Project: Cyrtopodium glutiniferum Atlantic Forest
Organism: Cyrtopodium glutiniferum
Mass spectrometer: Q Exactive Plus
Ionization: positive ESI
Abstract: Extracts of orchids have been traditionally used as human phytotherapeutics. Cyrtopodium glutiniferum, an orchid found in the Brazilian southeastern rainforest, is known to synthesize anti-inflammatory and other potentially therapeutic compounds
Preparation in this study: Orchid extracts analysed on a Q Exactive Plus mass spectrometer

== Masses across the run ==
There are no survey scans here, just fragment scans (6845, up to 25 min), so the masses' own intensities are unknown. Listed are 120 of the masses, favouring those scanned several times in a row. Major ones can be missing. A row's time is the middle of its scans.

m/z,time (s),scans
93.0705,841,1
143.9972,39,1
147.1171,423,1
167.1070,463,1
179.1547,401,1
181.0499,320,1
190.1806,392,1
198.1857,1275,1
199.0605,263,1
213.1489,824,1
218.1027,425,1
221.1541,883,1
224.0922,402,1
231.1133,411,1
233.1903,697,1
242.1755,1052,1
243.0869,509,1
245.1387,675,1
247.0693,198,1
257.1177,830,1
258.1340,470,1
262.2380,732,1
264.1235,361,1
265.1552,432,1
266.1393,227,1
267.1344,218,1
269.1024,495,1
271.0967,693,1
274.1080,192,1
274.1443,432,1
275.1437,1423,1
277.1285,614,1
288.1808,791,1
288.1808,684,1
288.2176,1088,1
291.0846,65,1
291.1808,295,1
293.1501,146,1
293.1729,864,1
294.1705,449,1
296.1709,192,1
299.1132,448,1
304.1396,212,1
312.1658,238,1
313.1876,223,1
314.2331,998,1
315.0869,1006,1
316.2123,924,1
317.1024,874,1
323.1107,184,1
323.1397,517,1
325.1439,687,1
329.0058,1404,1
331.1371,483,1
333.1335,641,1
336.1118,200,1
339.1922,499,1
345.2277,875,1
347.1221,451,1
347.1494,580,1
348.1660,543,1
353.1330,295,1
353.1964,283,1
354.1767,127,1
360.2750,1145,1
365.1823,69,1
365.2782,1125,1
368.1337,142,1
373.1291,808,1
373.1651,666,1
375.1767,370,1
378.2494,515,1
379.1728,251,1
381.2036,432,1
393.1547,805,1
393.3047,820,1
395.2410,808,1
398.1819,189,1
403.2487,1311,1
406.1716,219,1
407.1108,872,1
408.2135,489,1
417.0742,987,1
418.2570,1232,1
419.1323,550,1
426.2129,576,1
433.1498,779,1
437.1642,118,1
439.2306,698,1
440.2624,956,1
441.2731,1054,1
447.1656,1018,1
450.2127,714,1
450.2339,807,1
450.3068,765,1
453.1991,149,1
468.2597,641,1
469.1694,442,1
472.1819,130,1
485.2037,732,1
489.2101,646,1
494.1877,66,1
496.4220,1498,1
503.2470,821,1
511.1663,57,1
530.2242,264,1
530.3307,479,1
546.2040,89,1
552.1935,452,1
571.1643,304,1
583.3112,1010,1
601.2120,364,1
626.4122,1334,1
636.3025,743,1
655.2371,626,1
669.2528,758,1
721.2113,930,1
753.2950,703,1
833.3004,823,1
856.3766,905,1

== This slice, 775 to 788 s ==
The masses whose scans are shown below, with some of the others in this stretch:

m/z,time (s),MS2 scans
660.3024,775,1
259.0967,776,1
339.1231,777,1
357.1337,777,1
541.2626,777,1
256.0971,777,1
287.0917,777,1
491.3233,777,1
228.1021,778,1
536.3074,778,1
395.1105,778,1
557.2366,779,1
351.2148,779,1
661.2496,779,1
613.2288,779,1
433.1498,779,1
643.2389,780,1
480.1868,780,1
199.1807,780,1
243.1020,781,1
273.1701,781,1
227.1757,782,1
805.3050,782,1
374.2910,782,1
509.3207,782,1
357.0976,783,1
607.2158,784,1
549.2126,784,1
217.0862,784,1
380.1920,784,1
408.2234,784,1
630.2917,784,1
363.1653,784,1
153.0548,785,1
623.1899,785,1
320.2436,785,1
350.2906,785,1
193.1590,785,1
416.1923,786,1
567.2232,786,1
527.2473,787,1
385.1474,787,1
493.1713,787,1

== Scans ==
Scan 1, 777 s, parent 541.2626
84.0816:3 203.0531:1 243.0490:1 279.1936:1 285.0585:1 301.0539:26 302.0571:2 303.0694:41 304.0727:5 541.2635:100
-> Peaks explained: 303.0694 C10H16NaO9+, 301.0539 C10H14NaO9+. Ion C25H42NaO11+, likely [M+Na]+ of C25H42O11; structure open. Estimated probability 0.97.

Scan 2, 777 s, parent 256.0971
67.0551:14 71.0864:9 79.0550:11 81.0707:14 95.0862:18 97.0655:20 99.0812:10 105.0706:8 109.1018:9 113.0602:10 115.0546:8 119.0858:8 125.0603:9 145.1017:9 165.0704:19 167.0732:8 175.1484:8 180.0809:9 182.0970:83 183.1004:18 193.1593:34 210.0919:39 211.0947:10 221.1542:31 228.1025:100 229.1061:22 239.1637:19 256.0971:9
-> Peaks explained: 228.1025 C14H14NO2+, 182.0970 C13H12N+. Ion C15H14NO3+, likely [M+H]+ of C15H13NO3; structure open. Estimated probability 0.84.

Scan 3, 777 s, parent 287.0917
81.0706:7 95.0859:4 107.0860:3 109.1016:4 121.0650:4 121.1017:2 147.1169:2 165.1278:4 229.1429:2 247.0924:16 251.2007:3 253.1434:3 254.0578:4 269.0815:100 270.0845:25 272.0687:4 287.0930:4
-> Fragment formulas: 269.0815 C16H13O4+, 81.0706 C6H9+. Ion C16H15O5+, likely [M+H]+ of C16H14O5; structure open. Estimated probability 0.96.

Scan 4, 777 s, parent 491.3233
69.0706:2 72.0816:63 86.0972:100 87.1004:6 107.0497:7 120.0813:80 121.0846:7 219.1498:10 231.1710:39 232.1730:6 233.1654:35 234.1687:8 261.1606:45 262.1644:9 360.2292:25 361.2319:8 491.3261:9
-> Assigned product ions: 261.1606 C15H21N2O2+, 233.1654 C14H21N2O+, 231.1710 C11H23N2O3+, 120.0813 C8H10N+, 86.0972 C5H12N+, 72.0816 C4H10N+. Ion C26H43N4O5+, likely [M+H]+ of C26H42N4O5; structure open. Estimated probability 0.99. Class: Polypeptides.

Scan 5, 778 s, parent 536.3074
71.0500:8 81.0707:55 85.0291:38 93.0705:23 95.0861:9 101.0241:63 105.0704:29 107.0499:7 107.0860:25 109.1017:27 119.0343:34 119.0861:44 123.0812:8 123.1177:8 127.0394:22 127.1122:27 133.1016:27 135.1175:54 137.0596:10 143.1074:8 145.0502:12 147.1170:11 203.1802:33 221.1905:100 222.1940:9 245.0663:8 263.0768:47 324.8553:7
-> Comes out with scan 1, and the two masses fit one molecule, C25H42O11, as [M+Na]+ there and [M+NH4]+ here. The ion is then C25H46NO11+.

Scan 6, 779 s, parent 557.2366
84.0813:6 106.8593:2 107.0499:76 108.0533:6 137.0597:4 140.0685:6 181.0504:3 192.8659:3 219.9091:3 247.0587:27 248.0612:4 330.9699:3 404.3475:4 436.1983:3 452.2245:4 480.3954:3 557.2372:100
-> Appears at about the same time as scan 1, and together they fit one molecule, C25H42O11, as [M+Na]+ there and [M+K]+ here. So this ion is probably C25H42KO11+.

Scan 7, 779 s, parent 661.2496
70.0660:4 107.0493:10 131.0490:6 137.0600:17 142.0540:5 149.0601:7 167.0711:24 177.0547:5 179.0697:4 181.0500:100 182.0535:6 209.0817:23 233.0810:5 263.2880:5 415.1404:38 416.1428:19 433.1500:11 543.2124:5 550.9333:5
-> Fragment formulas: 415.1404 C22H23O8+, 181.0500 C9H9O4+. Ion C33H41O14+, likely [M+H]+ of C33H40O14; structure open. Estimated probability 0.96. Class: Furanoid lignans.

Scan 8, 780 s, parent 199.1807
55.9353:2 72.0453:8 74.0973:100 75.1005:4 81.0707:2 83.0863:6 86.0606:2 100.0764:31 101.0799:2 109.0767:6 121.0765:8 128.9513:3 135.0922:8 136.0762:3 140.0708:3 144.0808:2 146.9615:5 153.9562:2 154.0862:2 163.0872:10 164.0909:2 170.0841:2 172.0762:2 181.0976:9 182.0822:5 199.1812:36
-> Ion C11H23N2O+, likely [M+H]+ of C11H22N2O; structure open. Estimated probability 0.97. Class: Organic carbonic acids and derivatives.
Possible structures for C11H22N2O [M+H]+ (probability):
3-cyclohexyl-1,1-diethylurea, CCN(CC)C(=O)NC1CCCCC1 0.17
3-(cyclopentylmethyl)-1,1-diethylurea, CCN(CC)C(=O)NCC1CCCC1 0.05
something else 0.78

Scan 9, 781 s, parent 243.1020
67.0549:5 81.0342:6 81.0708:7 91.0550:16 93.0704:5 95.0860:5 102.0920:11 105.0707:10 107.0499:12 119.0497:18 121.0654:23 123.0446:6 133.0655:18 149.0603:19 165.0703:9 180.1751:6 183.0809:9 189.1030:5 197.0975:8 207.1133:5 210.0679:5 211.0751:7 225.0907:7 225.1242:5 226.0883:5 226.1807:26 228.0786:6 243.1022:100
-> Losses from the precursor: CH2O2 to 197.0975, C2H4O2 to 183.0809. Fragments: 149.0603 C9H9O2+, 121.0654 C8H9O+. Ion formula C15H15O3+; adduct and structure open. Estimated probability 1.00.

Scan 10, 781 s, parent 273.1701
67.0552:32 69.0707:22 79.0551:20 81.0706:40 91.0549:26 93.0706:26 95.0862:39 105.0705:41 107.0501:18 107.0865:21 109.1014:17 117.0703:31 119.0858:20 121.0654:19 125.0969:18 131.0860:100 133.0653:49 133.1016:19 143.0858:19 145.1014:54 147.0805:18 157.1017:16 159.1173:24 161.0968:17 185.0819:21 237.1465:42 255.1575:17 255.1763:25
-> Fragments: 145.1014 C11H13+, 133.0653 C9H9O+, 131.0860 C10H11+, 105.0705 C8H9+, 95.0862 C7H11+, 81.0706 C6H9+. Ion formula C14H25O5+; adduct and structure open. Estimated probability 0.99.

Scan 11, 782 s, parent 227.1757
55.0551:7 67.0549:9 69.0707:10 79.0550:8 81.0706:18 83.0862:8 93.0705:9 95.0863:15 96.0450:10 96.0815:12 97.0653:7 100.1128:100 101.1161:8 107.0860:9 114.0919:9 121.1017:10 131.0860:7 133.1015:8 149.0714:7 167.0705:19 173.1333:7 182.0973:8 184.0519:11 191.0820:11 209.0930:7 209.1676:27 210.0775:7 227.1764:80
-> Assigned ions: 121.1017 C9H13+, 100.1128 C6H14N+, 96.0815 C6H10N+, 95.0863 C7H11+, 81.0706 C6H9+, 69.0707 C5H9+. Best ion formula, uncertain: C12H23N2O2+. Estimated probability 0.84.

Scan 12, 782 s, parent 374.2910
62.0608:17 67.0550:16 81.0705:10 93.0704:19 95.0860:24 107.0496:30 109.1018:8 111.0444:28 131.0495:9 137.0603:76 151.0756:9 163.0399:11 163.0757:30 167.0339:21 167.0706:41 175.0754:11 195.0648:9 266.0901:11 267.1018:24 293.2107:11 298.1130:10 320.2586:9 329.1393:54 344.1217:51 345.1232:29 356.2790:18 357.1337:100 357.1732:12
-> Best ion formula, uncertain: C20H40NO5+. This spectrum alone may not be enough to confirm it.

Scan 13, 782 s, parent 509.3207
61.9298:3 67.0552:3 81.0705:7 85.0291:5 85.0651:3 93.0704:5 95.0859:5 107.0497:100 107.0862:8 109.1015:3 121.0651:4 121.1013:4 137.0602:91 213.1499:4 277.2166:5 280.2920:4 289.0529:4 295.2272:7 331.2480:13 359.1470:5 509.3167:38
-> By mass alone: 107.0862 C8H11+, 107.0497 C7H7O+, 81.0705 C6H9+.

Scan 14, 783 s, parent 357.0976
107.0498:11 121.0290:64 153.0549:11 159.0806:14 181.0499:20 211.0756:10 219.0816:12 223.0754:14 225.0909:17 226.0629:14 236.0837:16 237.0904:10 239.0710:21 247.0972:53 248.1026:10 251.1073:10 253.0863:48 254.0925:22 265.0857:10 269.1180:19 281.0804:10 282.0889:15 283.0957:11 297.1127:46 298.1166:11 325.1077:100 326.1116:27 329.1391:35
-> Assigned ions: 253.0863 C16H13O3+, 239.0710 C15H11O3+, 181.0499 C9H9O4+, 121.0290 C7H5O2+. Ion C19H17O7+, likely [M+H]+ of C19H16O7; structure open.

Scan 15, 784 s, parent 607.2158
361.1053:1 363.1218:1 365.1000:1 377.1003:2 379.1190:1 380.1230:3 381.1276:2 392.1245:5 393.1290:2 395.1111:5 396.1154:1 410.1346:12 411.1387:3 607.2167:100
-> Assigned ions: 395.1111 C20H20NaO7+, 379.1190 C22H19O6+, 377.1003 C20H18NaO6+, 363.1218 C20H20NaO5+. Ion C31H36NaO11+, likely [M+Na]+ of C31H36O11; structure open. Estimated probability 0.97. Class: 2-arylbenzofuran flavonoids.
Possible structures for C31H36O11 [M+Na]+ (probability):
buddlenol B, COc1cc(C(O)C(CO)Oc2c(OC)cc(C3Oc4c(OC)cc(C=CCO)cc4C3CO)cc2OC)ccc1O 0.47
something else 0.53

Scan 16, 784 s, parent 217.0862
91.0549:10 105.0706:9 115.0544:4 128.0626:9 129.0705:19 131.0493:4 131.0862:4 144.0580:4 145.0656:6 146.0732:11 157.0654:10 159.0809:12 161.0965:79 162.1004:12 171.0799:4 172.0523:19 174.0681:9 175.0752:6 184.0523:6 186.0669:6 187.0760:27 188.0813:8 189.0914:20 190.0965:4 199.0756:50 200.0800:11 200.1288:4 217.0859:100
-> Ion formula C13H13O3+; adduct and structure open. Estimated probability 1.00.

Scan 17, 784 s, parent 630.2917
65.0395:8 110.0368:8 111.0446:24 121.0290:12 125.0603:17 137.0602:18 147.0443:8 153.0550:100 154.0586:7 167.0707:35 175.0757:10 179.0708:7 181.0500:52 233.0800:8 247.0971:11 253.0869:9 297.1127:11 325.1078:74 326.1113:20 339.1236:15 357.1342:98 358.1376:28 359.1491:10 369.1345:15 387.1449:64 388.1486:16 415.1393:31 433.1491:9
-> Fragments: 357.1342 C20H21O6+, 325.1078 C19H17O5+, 153.0550 C8H9O3+. Ion C33H44NO11+, likely [M+NH4]+ of C33H40O11; structure open. Estimated probability 0.99.

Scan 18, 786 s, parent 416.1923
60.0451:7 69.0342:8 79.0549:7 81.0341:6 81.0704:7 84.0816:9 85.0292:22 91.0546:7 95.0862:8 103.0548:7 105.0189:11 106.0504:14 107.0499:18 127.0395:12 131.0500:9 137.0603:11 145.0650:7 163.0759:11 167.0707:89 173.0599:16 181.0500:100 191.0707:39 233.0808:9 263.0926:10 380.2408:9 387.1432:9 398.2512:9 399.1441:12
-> Fragment formulas: 181.0500 C9H9O4+, 167.0707 C9H11O3+. Ion C19H30NO9+, likely [M+NH4]+ of C19H26O9; structure open. Estimated probability 0.94.

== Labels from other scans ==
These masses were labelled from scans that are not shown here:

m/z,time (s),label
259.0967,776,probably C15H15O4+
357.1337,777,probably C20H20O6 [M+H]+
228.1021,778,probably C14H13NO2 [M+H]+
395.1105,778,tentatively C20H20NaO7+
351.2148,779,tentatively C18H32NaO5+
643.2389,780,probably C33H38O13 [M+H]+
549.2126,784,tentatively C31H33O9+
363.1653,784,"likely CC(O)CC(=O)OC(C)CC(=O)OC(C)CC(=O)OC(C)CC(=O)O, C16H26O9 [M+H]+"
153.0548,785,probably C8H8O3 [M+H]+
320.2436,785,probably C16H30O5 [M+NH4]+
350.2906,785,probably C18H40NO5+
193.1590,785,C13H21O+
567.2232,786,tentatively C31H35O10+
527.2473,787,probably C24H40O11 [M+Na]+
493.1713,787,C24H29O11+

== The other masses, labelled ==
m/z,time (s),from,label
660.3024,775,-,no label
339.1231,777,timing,probably [M+H-H2O]+ of the molecule that gives 357.1337 (C20H20O6)
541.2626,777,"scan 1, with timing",probably [M+Na]+ of the molecule that gives 536.3074 (C25H42O11)
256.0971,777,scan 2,probably C15H13NO3 [M+H]+
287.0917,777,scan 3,probably C16H14O5 [M+H]+
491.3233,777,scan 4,probably C26H42N4O5 [M+H]+
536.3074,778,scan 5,probably C25H42O11 [M+NH4]+
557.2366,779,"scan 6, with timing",probably [M+K]+ of the molecule that gives 536.3074 (C25H42O11)
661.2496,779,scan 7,probably C33H40O14 [M+H]+
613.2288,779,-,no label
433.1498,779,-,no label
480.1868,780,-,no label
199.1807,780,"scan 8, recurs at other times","probably C11H22N2O [M+H]+ (perhaps background, or a peak's tail)"
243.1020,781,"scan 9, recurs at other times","C15H15O3+ (perhaps background, or a peak's tail)"
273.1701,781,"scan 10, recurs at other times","C14H25O5+ (perhaps background, or a peak's tail)"
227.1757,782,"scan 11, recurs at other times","tentatively C12H23N2O2+ (perhaps background, or a peak's tail)"
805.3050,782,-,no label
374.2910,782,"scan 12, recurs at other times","tentatively C20H40NO5+ (perhaps background, or a peak's tail)"
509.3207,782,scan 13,no label
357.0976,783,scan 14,probably C19H16O7 [M+H]+
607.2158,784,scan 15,probably C31H36O11 [M+Na]+
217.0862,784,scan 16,C13H13O3+
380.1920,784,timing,probably [M+NH4]+ of the molecule that gives 363.1653 (C16H26O9)
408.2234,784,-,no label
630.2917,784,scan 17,probably C33H40O11 [M+NH4]+
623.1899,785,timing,probably [M+K]+ of the molecule that gives 607.2158 (C31H36O11)
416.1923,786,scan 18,probably C19H26O9 [M+NH4]+
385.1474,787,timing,probably [M+Na]+ of the molecule that gives 363.1653 (C16H26O9)

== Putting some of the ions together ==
- At 777 s, 2 masses probably come from one molecule, C20H20O6: 357.1337 [M+H]+ and 339.1231 [M+H-H2O]+.
- At 778 s, 3 masses probably come from one molecule, C25H42O11: 536.3074 [M+NH4]+, 541.2626 [M+Na]+ and 557.2366 [M+K]+.
- At 784 s, 2 masses probably come from one molecule, C31H36O11: 607.2158 [M+Na]+ and 623.1899 [M+K]+.
- At 784 s, 3 masses probably come from one molecule, likely CC(O)CC(=O)OC(C)CC(=O)OC(C)CC(=O)OC(C)CC(=O)O (C16H26O9): 363.1653 [M+H]+, 385.1474 [M+Na]+ and 380.1920 [M+NH4]+.